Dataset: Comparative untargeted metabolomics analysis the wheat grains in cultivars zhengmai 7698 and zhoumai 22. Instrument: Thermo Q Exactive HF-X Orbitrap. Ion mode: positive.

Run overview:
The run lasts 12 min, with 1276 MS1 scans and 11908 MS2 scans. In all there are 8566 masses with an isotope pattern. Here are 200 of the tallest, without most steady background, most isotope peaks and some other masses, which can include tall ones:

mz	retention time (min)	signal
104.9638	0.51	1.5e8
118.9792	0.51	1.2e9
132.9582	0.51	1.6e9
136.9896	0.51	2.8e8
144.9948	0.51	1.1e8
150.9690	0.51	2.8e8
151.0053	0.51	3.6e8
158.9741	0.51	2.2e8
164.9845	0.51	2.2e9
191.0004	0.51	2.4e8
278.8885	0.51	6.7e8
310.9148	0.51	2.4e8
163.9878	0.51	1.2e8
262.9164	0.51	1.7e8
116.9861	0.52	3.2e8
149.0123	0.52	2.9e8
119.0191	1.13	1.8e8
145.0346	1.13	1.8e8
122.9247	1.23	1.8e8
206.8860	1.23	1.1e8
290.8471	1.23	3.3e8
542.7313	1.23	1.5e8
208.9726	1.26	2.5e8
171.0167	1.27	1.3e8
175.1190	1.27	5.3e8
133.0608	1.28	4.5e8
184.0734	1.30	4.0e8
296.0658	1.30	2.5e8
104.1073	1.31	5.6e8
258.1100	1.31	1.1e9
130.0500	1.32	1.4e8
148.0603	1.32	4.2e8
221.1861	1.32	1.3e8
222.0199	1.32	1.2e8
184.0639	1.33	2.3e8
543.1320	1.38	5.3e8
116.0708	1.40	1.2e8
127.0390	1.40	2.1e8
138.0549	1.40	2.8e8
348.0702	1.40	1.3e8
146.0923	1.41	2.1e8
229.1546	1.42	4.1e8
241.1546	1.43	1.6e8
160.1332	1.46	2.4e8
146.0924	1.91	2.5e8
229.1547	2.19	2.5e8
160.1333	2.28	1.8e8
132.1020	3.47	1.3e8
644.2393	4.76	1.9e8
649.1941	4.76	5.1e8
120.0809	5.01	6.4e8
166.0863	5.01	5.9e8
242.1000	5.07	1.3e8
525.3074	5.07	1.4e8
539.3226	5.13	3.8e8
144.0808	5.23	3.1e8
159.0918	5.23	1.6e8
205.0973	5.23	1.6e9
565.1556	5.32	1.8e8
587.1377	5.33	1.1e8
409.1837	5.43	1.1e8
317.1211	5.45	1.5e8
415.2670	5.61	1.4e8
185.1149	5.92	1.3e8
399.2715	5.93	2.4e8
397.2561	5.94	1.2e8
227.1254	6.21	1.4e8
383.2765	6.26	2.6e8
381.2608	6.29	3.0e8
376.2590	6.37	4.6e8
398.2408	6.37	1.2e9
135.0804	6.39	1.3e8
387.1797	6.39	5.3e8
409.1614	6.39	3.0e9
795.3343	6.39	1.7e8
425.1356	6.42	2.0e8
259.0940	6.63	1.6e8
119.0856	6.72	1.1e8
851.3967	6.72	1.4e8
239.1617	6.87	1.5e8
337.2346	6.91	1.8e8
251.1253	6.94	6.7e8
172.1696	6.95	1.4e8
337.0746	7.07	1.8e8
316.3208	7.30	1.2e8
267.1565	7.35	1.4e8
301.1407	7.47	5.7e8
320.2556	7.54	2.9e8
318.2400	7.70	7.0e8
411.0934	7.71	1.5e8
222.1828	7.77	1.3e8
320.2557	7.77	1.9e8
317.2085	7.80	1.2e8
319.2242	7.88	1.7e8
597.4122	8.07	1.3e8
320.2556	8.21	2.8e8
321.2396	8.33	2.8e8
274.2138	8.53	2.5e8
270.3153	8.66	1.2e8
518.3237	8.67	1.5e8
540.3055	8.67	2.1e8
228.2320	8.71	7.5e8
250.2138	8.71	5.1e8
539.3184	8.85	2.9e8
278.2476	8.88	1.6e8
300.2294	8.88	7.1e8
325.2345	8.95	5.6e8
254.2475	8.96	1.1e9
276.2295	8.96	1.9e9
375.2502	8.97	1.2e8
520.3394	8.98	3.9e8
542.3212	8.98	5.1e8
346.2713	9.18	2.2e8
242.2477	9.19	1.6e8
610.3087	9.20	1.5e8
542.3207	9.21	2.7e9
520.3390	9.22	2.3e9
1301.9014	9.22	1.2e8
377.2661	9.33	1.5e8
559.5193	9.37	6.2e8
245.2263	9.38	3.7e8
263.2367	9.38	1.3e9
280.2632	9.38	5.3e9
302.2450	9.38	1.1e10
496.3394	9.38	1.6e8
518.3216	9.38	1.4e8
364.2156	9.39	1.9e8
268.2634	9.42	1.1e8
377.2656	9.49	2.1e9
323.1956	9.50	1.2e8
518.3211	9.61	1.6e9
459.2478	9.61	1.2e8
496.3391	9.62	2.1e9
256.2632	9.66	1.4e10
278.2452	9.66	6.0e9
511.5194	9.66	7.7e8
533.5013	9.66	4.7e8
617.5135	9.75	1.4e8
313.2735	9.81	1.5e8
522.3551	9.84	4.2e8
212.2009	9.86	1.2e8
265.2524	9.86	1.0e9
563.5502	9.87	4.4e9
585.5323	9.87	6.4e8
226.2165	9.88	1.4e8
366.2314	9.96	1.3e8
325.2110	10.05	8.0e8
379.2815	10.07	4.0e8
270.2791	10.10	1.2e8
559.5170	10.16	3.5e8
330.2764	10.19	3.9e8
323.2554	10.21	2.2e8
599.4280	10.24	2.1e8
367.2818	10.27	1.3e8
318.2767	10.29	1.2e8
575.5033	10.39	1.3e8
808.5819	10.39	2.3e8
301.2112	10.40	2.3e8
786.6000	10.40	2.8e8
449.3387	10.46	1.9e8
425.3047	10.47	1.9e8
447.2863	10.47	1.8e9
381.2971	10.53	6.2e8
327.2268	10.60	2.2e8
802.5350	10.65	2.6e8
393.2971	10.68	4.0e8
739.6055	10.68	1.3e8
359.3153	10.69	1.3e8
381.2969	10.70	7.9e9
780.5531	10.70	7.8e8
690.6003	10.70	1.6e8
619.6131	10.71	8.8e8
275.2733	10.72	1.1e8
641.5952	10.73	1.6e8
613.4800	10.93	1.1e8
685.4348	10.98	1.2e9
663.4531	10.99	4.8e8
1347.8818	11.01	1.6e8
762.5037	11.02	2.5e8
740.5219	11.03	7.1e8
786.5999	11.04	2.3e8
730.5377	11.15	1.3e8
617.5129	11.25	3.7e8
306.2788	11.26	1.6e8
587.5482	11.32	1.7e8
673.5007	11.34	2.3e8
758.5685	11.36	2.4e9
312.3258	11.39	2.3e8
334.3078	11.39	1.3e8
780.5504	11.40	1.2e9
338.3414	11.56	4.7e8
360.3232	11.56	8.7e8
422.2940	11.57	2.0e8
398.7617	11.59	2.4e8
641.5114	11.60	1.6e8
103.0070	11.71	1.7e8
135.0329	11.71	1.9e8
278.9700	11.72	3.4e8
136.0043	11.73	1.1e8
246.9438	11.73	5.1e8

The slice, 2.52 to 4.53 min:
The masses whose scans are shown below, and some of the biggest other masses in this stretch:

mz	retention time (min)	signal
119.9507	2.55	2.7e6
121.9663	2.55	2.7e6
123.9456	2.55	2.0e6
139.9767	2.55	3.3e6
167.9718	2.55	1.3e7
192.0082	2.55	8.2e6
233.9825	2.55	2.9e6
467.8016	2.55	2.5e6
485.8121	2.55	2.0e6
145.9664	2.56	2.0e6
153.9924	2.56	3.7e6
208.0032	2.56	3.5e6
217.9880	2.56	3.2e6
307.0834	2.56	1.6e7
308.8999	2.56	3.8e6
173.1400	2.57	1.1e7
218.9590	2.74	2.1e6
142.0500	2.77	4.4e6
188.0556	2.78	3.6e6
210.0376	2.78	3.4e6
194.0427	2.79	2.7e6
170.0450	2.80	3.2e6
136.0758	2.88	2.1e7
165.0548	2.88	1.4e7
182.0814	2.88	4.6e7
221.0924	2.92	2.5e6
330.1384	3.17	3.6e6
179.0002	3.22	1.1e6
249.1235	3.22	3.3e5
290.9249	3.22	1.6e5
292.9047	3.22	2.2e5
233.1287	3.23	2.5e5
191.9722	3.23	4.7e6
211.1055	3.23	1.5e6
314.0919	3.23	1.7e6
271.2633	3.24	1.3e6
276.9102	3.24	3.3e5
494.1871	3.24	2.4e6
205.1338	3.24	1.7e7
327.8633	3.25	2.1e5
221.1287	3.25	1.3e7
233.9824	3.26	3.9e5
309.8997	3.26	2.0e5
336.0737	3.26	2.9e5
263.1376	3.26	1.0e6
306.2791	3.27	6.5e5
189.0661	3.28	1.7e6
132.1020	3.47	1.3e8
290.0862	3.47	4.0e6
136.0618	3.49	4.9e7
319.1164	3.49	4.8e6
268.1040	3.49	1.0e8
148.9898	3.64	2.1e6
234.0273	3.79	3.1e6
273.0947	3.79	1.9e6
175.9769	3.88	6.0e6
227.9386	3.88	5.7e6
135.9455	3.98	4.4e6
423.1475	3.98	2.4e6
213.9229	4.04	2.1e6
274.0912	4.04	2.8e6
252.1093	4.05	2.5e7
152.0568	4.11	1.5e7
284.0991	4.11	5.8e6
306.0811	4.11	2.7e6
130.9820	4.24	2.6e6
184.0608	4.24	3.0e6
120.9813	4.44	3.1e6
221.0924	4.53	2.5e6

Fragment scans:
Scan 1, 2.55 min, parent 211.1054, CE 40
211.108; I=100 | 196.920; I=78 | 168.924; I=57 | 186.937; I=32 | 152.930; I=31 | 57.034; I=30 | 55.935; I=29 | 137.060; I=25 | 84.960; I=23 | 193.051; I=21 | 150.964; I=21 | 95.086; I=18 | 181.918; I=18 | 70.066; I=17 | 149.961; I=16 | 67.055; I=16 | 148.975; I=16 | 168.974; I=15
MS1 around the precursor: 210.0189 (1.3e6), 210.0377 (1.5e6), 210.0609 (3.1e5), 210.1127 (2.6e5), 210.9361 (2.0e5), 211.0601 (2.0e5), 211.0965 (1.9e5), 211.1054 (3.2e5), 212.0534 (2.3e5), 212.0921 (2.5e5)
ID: Fragments with one fitting formula: 70.066 C4H8N+, 67.055 C5H7+, 57.034 C3H5O+. The spectrum may be mixed.

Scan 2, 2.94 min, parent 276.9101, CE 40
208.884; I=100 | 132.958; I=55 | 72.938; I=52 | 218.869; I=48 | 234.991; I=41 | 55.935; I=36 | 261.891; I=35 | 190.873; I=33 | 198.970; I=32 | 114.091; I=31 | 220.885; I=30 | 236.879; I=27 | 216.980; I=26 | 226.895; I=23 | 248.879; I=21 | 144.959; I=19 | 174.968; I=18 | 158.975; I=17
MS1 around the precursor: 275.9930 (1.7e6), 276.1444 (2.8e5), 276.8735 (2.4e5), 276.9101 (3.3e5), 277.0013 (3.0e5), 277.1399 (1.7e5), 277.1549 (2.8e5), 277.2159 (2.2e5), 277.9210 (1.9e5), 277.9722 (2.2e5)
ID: Likely inorganic or metal-containing ion. Confidence 0.80. The spectrum may be mixed.

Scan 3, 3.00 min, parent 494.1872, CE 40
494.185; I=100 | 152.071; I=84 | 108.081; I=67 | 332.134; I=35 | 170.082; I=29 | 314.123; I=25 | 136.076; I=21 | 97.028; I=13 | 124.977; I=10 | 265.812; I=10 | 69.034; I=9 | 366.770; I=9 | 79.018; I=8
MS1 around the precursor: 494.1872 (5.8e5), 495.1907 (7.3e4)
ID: Ion formula C20H32NO13+; adduct and structure open. Confidence 1.00. Likely class: Pyridines and derivatives.
Fragment ions:
  494.185 = C20H32NO13+ (precursor)
  332.134 = C14H22NO8+ (loss of C6H10O5)
  314.123 = C14H20NO7+ (loss of C6H12O6)
  170.082 = C8H12NO3+
  152.071 = C8H10NO2+
  136.076 = C8H10NO+
  108.081 = C7H10N+
  97.028 = C5H5O2+
  79.018 = C5H3O+
  69.034 = C4H5O+

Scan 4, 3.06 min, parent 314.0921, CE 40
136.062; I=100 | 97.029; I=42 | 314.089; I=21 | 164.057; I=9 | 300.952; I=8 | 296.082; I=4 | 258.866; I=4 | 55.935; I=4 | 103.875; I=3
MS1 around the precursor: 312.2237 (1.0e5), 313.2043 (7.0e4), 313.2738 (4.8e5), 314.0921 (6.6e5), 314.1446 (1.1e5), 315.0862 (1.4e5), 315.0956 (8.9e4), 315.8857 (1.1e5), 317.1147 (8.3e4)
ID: Likely 5'-Deoxy-5'-(methylsulfinyl)adenosine, C[S+]([O-])CC1OC(n2cnc3c(N)ncnc32)C(O)C1O (C11H15N5O4S, [M+H]+). Confidence 0.71. Likely class: 5'-deoxyribonucleosides.
Fragment ions:
  314.089 = C11H16N5O4S+ (precursor)
  296.082 = C11H14N5O3S+ (loss of H2O)
  164.057 = C6H6N5O+ (loss of C5H10O3S)
  136.062 = C5H6N5+ protonated adenine
  97.029 = C5H5O2+
Candidates for C11H15N5O4S [M+H]+, with the chance of each:
  5'-Deoxy-5'-(methylsulfinyl)adenosine, C[S+]([O-])CC1OC(n2cnc3c(N)ncnc32)C(O)C1O: 0.71
  other: 0.29

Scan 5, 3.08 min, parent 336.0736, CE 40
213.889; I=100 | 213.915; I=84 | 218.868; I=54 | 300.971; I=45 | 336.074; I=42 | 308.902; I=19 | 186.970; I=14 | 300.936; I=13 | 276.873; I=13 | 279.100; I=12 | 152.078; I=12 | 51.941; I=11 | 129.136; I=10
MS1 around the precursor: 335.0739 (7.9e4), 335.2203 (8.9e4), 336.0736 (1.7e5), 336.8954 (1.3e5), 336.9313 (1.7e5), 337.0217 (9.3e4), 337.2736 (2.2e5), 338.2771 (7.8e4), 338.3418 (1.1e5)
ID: Comes out with scan 4, and together they fit one molecule, C11H15N5O4S, as [M+H]+ there and [M+Na]+ here. That would make the ion C11H15N5NaO4S+.

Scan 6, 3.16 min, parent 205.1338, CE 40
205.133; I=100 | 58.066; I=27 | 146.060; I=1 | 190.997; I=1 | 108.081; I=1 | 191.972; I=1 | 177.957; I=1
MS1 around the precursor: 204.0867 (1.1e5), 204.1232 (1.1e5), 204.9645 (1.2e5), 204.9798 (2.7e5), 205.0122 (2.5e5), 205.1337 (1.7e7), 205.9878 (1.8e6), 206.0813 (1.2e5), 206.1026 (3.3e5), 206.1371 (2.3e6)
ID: Ion C12H17N2O+, likely [M+H]+ of C12H16N2O; structure open. Confidence 0.93.
Fragment ions:
  205.133 = C12H17N2O+ (precursor)
  58.066 = C3H8N+ (loss of C9H9NO)
Candidates for C12H16N2O [M+H]+, with the chance of each:
  N-Methylcytisine, CN1CC2CC(C1)c1cccc(=O)n1C2: 0.49
  other: 0.51

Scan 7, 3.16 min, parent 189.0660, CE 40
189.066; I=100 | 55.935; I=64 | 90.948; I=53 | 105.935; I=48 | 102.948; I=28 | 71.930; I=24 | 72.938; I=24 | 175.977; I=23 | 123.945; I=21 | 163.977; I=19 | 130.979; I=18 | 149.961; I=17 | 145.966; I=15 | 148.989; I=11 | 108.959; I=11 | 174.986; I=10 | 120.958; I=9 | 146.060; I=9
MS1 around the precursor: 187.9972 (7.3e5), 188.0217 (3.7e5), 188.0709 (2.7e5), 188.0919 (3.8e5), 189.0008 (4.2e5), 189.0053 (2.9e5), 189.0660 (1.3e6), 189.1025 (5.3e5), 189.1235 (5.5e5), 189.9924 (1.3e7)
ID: Not annotated. The spectrum may be mixed.

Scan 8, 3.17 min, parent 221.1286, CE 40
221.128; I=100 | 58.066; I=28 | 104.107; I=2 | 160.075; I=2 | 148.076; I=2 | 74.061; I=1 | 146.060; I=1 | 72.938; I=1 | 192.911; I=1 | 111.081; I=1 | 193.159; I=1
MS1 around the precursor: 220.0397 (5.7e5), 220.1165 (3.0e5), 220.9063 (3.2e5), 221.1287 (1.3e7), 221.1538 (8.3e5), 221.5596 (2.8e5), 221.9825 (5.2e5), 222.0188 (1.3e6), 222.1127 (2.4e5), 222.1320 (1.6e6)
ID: Ion C12H17N2O2+, likely [M+H]+ of C12H16N2O2; structure open. Confidence 0.81.
Fragment ions:
  221.128 = C12H17N2O2+ (precursor)
  160.075 = C10H10NO+ (loss of C2H7NO)
  148.076 = C9H10NO+ (loss of C3H7NO)
  58.066 = C3H8N+ (loss of C9H9NO2)
Candidates for C12H16N2O2 [M+H]+, with the chance of each:
  O=c1cccc2n1CC1CC2CN(CO)C1: 0.46
  C[N+]1([O-])CC2CC(C1)c1cccc(=O)n1C2: 0.03
  other: 0.51

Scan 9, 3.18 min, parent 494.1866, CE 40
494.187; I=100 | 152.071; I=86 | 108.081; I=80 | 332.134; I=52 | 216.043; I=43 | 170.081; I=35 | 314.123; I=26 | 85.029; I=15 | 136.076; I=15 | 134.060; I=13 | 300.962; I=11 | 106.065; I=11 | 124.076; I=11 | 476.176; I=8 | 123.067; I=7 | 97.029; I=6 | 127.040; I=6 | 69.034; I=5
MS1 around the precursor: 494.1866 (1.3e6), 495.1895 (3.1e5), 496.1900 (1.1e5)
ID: Ion formula C20H32NO13+; adduct and structure open. Confidence 1.00. Likely class: Pyridines and derivatives.
Fragment ions:
  494.187 = C20H32NO13+ (precursor)
  476.176 = C20H30NO12+ (loss of H2O)
  332.134 = C14H22NO8+ (loss of C6H10O5)
  314.123 = C14H20NO7+ (loss of C6H12O6)
  216.043 = C12H8O4+•
  170.081 = C8H12NO3+
  152.071 = C8H10NO2+
  136.076 = C8H10NO+
  134.060 = C8H8NO+
  127.040 = C6H7O3+
  124.076 = C7H10NO+
  108.081 = C7H10N+
  106.065 = C7H8N+
  97.029 = C5H5O2+
  85.029 = C4H5O2+
  69.034 = C4H5O+

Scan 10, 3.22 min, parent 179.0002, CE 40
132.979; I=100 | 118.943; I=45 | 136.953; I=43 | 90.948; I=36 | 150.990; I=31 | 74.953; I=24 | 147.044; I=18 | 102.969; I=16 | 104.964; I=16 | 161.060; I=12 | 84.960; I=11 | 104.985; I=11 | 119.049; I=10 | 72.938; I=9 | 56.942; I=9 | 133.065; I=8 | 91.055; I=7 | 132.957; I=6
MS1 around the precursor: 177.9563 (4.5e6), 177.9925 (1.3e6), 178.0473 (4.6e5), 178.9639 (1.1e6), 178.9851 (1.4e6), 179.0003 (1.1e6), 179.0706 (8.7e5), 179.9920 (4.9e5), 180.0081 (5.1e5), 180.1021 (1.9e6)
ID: Likely inorganic or metal-containing ion. Confidence 0.80. The spectrum may be mixed.

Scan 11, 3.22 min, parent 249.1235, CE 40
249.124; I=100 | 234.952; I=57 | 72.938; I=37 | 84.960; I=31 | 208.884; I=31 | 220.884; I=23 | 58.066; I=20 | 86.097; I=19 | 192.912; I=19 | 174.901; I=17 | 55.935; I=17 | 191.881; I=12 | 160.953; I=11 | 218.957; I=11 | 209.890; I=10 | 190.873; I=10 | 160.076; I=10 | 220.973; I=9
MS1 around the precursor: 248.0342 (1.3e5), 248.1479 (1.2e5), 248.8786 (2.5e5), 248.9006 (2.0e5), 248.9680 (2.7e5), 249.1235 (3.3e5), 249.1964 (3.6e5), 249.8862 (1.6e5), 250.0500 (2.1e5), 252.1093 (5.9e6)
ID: Likely inorganic or metal-containing ion. Confidence 0.80. The spectrum may be mixed.

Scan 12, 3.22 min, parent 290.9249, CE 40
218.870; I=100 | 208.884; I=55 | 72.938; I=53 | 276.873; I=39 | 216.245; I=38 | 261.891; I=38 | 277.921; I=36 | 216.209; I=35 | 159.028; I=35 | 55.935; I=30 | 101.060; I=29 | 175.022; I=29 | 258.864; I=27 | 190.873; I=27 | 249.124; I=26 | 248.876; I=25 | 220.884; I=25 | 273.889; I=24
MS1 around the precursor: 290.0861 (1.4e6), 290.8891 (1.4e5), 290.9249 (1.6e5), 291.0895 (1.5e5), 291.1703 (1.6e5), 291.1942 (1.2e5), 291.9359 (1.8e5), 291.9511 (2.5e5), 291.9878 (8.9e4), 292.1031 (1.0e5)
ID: Likely inorganic or metal-containing ion. Confidence 0.80. The spectrum may be mixed.

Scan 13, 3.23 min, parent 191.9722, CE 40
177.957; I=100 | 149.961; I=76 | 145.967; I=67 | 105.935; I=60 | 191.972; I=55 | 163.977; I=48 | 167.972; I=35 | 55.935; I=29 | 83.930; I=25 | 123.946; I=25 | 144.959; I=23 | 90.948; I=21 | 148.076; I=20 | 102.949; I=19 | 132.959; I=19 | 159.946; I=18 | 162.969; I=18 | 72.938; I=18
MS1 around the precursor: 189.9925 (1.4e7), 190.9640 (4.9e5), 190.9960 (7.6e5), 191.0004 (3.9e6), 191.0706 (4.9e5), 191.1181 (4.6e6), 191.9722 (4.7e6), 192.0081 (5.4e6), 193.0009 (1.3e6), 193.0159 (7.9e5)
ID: Likely inorganic or metal-containing ion. Confidence 0.80. The spectrum may be mixed.

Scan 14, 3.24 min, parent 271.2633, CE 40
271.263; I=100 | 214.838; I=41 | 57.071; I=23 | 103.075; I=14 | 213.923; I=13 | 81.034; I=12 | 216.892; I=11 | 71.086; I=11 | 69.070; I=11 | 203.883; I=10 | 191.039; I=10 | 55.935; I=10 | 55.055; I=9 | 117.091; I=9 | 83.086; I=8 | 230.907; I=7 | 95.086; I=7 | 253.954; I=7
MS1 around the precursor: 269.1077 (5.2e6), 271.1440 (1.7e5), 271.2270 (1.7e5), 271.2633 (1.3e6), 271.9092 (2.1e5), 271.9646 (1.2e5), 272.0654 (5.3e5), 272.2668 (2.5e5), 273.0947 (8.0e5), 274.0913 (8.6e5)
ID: Tentative composition C17H35O2+.

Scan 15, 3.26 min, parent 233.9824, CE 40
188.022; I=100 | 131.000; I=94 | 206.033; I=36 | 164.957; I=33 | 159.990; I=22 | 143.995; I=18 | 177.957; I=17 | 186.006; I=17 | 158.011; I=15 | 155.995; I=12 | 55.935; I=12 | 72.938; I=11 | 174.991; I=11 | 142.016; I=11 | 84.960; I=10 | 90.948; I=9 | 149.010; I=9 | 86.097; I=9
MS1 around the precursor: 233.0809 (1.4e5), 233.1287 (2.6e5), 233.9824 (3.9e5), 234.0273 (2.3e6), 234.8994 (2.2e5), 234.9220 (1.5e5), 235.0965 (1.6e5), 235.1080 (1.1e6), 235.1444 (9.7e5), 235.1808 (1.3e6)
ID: Likely inorganic or metal-containing ion. This scan alone may not settle the call. Confidence 0.78. The spectrum may be mixed.

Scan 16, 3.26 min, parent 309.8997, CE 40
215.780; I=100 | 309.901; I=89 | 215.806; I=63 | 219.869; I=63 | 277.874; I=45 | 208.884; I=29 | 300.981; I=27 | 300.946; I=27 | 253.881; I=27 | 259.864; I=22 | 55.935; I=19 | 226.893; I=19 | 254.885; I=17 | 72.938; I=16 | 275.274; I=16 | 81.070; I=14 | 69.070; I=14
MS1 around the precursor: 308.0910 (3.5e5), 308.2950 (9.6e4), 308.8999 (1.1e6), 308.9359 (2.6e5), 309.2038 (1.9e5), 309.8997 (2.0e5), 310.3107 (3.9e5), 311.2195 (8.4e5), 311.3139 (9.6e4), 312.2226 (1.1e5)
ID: Likely inorganic or metal-containing ion. Confidence 0.65. The spectrum may be mixed.

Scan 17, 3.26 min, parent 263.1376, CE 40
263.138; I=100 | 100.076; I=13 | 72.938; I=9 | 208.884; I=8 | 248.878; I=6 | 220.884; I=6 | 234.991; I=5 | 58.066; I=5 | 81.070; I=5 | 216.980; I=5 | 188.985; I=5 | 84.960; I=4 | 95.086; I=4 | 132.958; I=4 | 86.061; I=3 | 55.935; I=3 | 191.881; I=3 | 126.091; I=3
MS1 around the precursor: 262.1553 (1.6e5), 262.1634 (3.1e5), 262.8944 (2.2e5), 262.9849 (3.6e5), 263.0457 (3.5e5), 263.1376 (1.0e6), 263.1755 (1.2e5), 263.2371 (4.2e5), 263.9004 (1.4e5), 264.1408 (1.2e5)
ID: Tentative composition C12H20N2NaO3+. Another ion of the same compound would help confirm this. The spectrum may be mixed.

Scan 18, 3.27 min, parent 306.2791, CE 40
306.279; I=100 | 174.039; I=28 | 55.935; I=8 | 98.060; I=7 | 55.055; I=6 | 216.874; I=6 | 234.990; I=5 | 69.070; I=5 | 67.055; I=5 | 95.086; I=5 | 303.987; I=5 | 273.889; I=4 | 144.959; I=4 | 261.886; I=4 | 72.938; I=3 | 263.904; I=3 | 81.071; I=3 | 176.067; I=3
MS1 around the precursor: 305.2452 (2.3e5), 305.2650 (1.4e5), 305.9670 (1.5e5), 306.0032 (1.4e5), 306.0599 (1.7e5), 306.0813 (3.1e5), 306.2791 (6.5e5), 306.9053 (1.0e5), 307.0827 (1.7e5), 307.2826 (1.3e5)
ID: Tentative composition C20H36NO+. The call may need more than this one scan. The spectrum may be mixed.

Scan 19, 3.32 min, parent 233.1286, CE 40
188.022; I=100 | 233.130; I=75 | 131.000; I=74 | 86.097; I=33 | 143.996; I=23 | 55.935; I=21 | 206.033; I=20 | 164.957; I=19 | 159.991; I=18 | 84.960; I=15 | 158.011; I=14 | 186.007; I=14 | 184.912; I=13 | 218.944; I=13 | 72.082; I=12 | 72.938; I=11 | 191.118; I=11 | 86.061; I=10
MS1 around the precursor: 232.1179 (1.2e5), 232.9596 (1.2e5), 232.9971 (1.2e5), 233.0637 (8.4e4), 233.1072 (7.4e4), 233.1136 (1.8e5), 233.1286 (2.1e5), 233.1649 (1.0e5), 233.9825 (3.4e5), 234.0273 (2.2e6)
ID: Fragments with one fitting formula: 86.097 C5H12N+, 86.061 C4H8NO+, 72.082 C4H10N+. The spectrum may be mixed.

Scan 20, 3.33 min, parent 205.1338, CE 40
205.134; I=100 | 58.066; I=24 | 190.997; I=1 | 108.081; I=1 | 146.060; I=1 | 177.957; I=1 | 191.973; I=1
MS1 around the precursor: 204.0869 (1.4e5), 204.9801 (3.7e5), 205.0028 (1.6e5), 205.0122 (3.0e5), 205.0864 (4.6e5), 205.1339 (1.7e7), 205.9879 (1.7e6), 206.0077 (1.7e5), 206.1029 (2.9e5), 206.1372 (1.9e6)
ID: Ion C12H17N2O+, likely [M+H]+ of C12H16N2O; structure open. Confidence 0.93.
Fragment ions:
  205.134 = C12H17N2O+ (precursor)
  58.066 = C3H8N+ (loss of C9H9NO)
Candidates for C12H16N2O [M+H]+, with the chance of each:
  N-Methylcytisine, CN1CC2CC(C1)c1cccc(=O)n1C2: 0.49
  other: 0.51

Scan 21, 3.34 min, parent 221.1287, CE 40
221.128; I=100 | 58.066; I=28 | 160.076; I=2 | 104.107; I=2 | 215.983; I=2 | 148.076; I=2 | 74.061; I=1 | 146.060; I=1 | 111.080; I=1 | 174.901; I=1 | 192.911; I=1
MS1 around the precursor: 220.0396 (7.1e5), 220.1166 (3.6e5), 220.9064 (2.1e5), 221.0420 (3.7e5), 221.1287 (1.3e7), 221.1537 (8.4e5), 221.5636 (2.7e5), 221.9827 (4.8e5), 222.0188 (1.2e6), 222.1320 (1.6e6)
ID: Ion C12H17N2O2+, likely [M+H]+ of C12H16N2O2; structure open. Confidence 0.81.
Fragment ions:
  221.128 = C12H17N2O2+ (precursor)
  160.076 = C10H10NO+ (loss of C2H7NO)
  148.076 = C9H10NO+ (loss of C3H7NO)
  58.066 = C3H8N+ (loss of C9H9NO2)
Candidates for C12H16N2O2 [M+H]+, with the chance of each:
  O=c1cccc2n1CC1CC2CN(CO)C1: 0.46
  C[N+]1([O-])CC2CC(C1)c1cccc(=O)n1C2: 0.03
  other: 0.51

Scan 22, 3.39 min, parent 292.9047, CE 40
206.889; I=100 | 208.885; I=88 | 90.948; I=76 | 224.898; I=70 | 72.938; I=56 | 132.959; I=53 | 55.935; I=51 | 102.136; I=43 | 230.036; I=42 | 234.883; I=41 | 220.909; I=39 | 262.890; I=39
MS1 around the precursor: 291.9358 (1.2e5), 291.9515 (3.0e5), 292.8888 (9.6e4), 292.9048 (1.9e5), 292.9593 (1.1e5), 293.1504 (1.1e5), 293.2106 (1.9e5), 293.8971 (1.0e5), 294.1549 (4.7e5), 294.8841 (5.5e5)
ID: Likely inorganic or metal-containing ion. Confidence 0.65. The spectrum may be mixed.

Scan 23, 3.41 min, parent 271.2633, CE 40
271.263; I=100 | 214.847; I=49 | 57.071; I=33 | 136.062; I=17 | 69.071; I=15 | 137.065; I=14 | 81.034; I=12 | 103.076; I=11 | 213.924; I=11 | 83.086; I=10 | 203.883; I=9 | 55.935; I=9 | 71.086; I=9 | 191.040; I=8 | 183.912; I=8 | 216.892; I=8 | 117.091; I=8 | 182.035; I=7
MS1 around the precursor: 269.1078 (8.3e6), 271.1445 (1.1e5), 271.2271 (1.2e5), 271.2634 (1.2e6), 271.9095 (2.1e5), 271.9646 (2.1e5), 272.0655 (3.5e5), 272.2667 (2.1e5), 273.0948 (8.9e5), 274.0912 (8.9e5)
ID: Ion C17H35O2+, likely [M+H]+ of C17H34O2; structure open.

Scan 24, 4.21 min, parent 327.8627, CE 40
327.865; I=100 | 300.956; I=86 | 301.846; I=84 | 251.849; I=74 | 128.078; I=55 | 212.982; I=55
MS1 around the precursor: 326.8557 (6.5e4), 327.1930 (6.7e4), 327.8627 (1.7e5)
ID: Likely inorganic or metal-containing ion. Confidence 0.65.

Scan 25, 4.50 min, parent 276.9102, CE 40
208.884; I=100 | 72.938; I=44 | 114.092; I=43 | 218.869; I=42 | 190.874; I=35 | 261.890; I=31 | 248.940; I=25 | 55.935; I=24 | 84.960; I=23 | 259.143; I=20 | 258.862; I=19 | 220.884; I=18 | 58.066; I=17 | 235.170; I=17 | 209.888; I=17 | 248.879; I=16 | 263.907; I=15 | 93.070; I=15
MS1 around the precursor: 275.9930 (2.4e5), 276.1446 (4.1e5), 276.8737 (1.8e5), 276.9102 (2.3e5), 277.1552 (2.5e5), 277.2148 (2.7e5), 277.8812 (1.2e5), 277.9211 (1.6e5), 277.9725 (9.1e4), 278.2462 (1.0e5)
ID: Likely inorganic or metal-containing ion. Confidence 0.80. The spectrum may be mixed.

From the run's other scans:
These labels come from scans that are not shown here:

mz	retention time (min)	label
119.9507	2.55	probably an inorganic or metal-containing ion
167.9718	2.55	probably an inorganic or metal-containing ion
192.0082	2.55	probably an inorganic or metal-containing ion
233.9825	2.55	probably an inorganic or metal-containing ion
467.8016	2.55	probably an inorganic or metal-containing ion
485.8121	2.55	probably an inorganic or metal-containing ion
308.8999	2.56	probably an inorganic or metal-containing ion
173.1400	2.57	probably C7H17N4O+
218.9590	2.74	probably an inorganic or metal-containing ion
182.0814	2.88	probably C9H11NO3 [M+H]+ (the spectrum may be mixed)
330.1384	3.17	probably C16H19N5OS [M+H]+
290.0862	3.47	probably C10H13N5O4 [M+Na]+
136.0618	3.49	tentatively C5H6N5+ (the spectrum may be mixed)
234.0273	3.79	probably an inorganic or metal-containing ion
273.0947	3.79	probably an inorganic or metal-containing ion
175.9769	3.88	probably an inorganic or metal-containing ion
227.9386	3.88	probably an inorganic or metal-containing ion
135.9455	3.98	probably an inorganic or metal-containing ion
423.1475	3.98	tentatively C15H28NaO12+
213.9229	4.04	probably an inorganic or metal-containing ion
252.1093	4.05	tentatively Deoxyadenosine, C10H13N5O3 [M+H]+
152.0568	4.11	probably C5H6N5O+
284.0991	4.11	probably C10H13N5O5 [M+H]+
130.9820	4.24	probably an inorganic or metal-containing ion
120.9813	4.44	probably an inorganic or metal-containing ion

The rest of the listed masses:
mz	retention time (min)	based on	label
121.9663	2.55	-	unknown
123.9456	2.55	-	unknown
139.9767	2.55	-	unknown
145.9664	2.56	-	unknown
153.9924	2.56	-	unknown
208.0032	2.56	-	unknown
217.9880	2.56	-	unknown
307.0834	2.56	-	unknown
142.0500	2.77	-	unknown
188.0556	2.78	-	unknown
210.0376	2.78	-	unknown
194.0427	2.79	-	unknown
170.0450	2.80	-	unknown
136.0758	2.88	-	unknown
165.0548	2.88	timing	probably [M+H-NH3]+ of the molecule that gives 182.0814 (C9H11NO3)
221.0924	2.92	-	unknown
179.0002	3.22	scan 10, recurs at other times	probably an inorganic or metal-containing ion (perhaps background, or a peak's tail)
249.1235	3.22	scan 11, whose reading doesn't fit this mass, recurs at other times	unknown (perhaps background, or a peak's tail)
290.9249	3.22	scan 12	probably an inorganic or metal-containing ion
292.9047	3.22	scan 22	probably an inorganic or metal-containing ion
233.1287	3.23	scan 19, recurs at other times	unknown (perhaps background, or a peak's tail)
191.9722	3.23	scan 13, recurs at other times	probably an inorganic or metal-containing ion (perhaps background, or a peak's tail)
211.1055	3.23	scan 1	unknown
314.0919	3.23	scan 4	likely 5'-Deoxy-5'-(methylsulfinyl)adenosine, C11H15N5O4S [M+H]+
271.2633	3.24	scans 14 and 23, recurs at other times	probably C17H34O2 [M+H]+ (perhaps background, or a peak's tail)
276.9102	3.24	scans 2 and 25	probably an inorganic or metal-containing ion
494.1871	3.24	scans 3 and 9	C20H32NO13+
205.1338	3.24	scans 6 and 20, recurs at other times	probably C12H16N2O [M+H]+ (perhaps background, or a peak's tail)
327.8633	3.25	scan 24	probably an inorganic or metal-containing ion
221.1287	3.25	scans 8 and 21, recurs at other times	probably C12H16N2O2 [M+H]+ (perhaps background, or a peak's tail)
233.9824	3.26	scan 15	probably an inorganic or metal-containing ion
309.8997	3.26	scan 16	probably an inorganic or metal-containing ion
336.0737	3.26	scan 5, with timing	probably [M+Na]+ of the molecule that gives 314.0919 (likely 5'-Deoxy-5'-(methylsulfinyl)adenosine)
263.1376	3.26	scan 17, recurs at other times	tentatively C12H20N2NaO3+ (the spectrum may be mixed) (perhaps background, or a peak's tail)
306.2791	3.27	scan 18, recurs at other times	tentatively C20H36NO+ (the spectrum may be mixed) (perhaps background, or a peak's tail)
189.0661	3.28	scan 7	unknown
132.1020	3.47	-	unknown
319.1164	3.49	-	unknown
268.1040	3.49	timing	probably [M+H]+ of the molecule that gives 290.0862 (C10H13N5O4)
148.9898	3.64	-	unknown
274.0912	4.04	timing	probably [M+Na]+ of the molecule that gives 252.1093 (tentatively Deoxyadenosine)
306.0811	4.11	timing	probably [M+Na]+ of the molecule that gives 284.0991 (C10H13N5O5)
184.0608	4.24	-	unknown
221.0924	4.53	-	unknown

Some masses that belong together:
- At 2.88 min, 2 masses probably come from one molecule, C9H11NO3: 182.0814 [M+H]+ and 165.0548 [M+H-NH3]+.
- At 3.23 min, 2 masses probably come from one molecule, likely 5'-Deoxy-5'-(methylsulfinyl)adenosine (C11H15N5O4S): 314.0919 [M+H]+ and 336.0737 [M+Na]+.
- At 3.47 min, 2 masses probably come from one molecule, C10H13N5O4: 290.0862 [M+Na]+ and 268.1040 [M+H]+.
- At 4.05 min, 2 masses probably come from one molecule, tentatively Deoxyadenosine (C10H13N5O3): 252.1093 [M+H]+ and 274.0912 [M+Na]+.
- At 4.11 min, 2 masses probably come from one molecule, C10H13N5O5: 284.0991 [M+H]+ and 306.0811 [M+Na]+.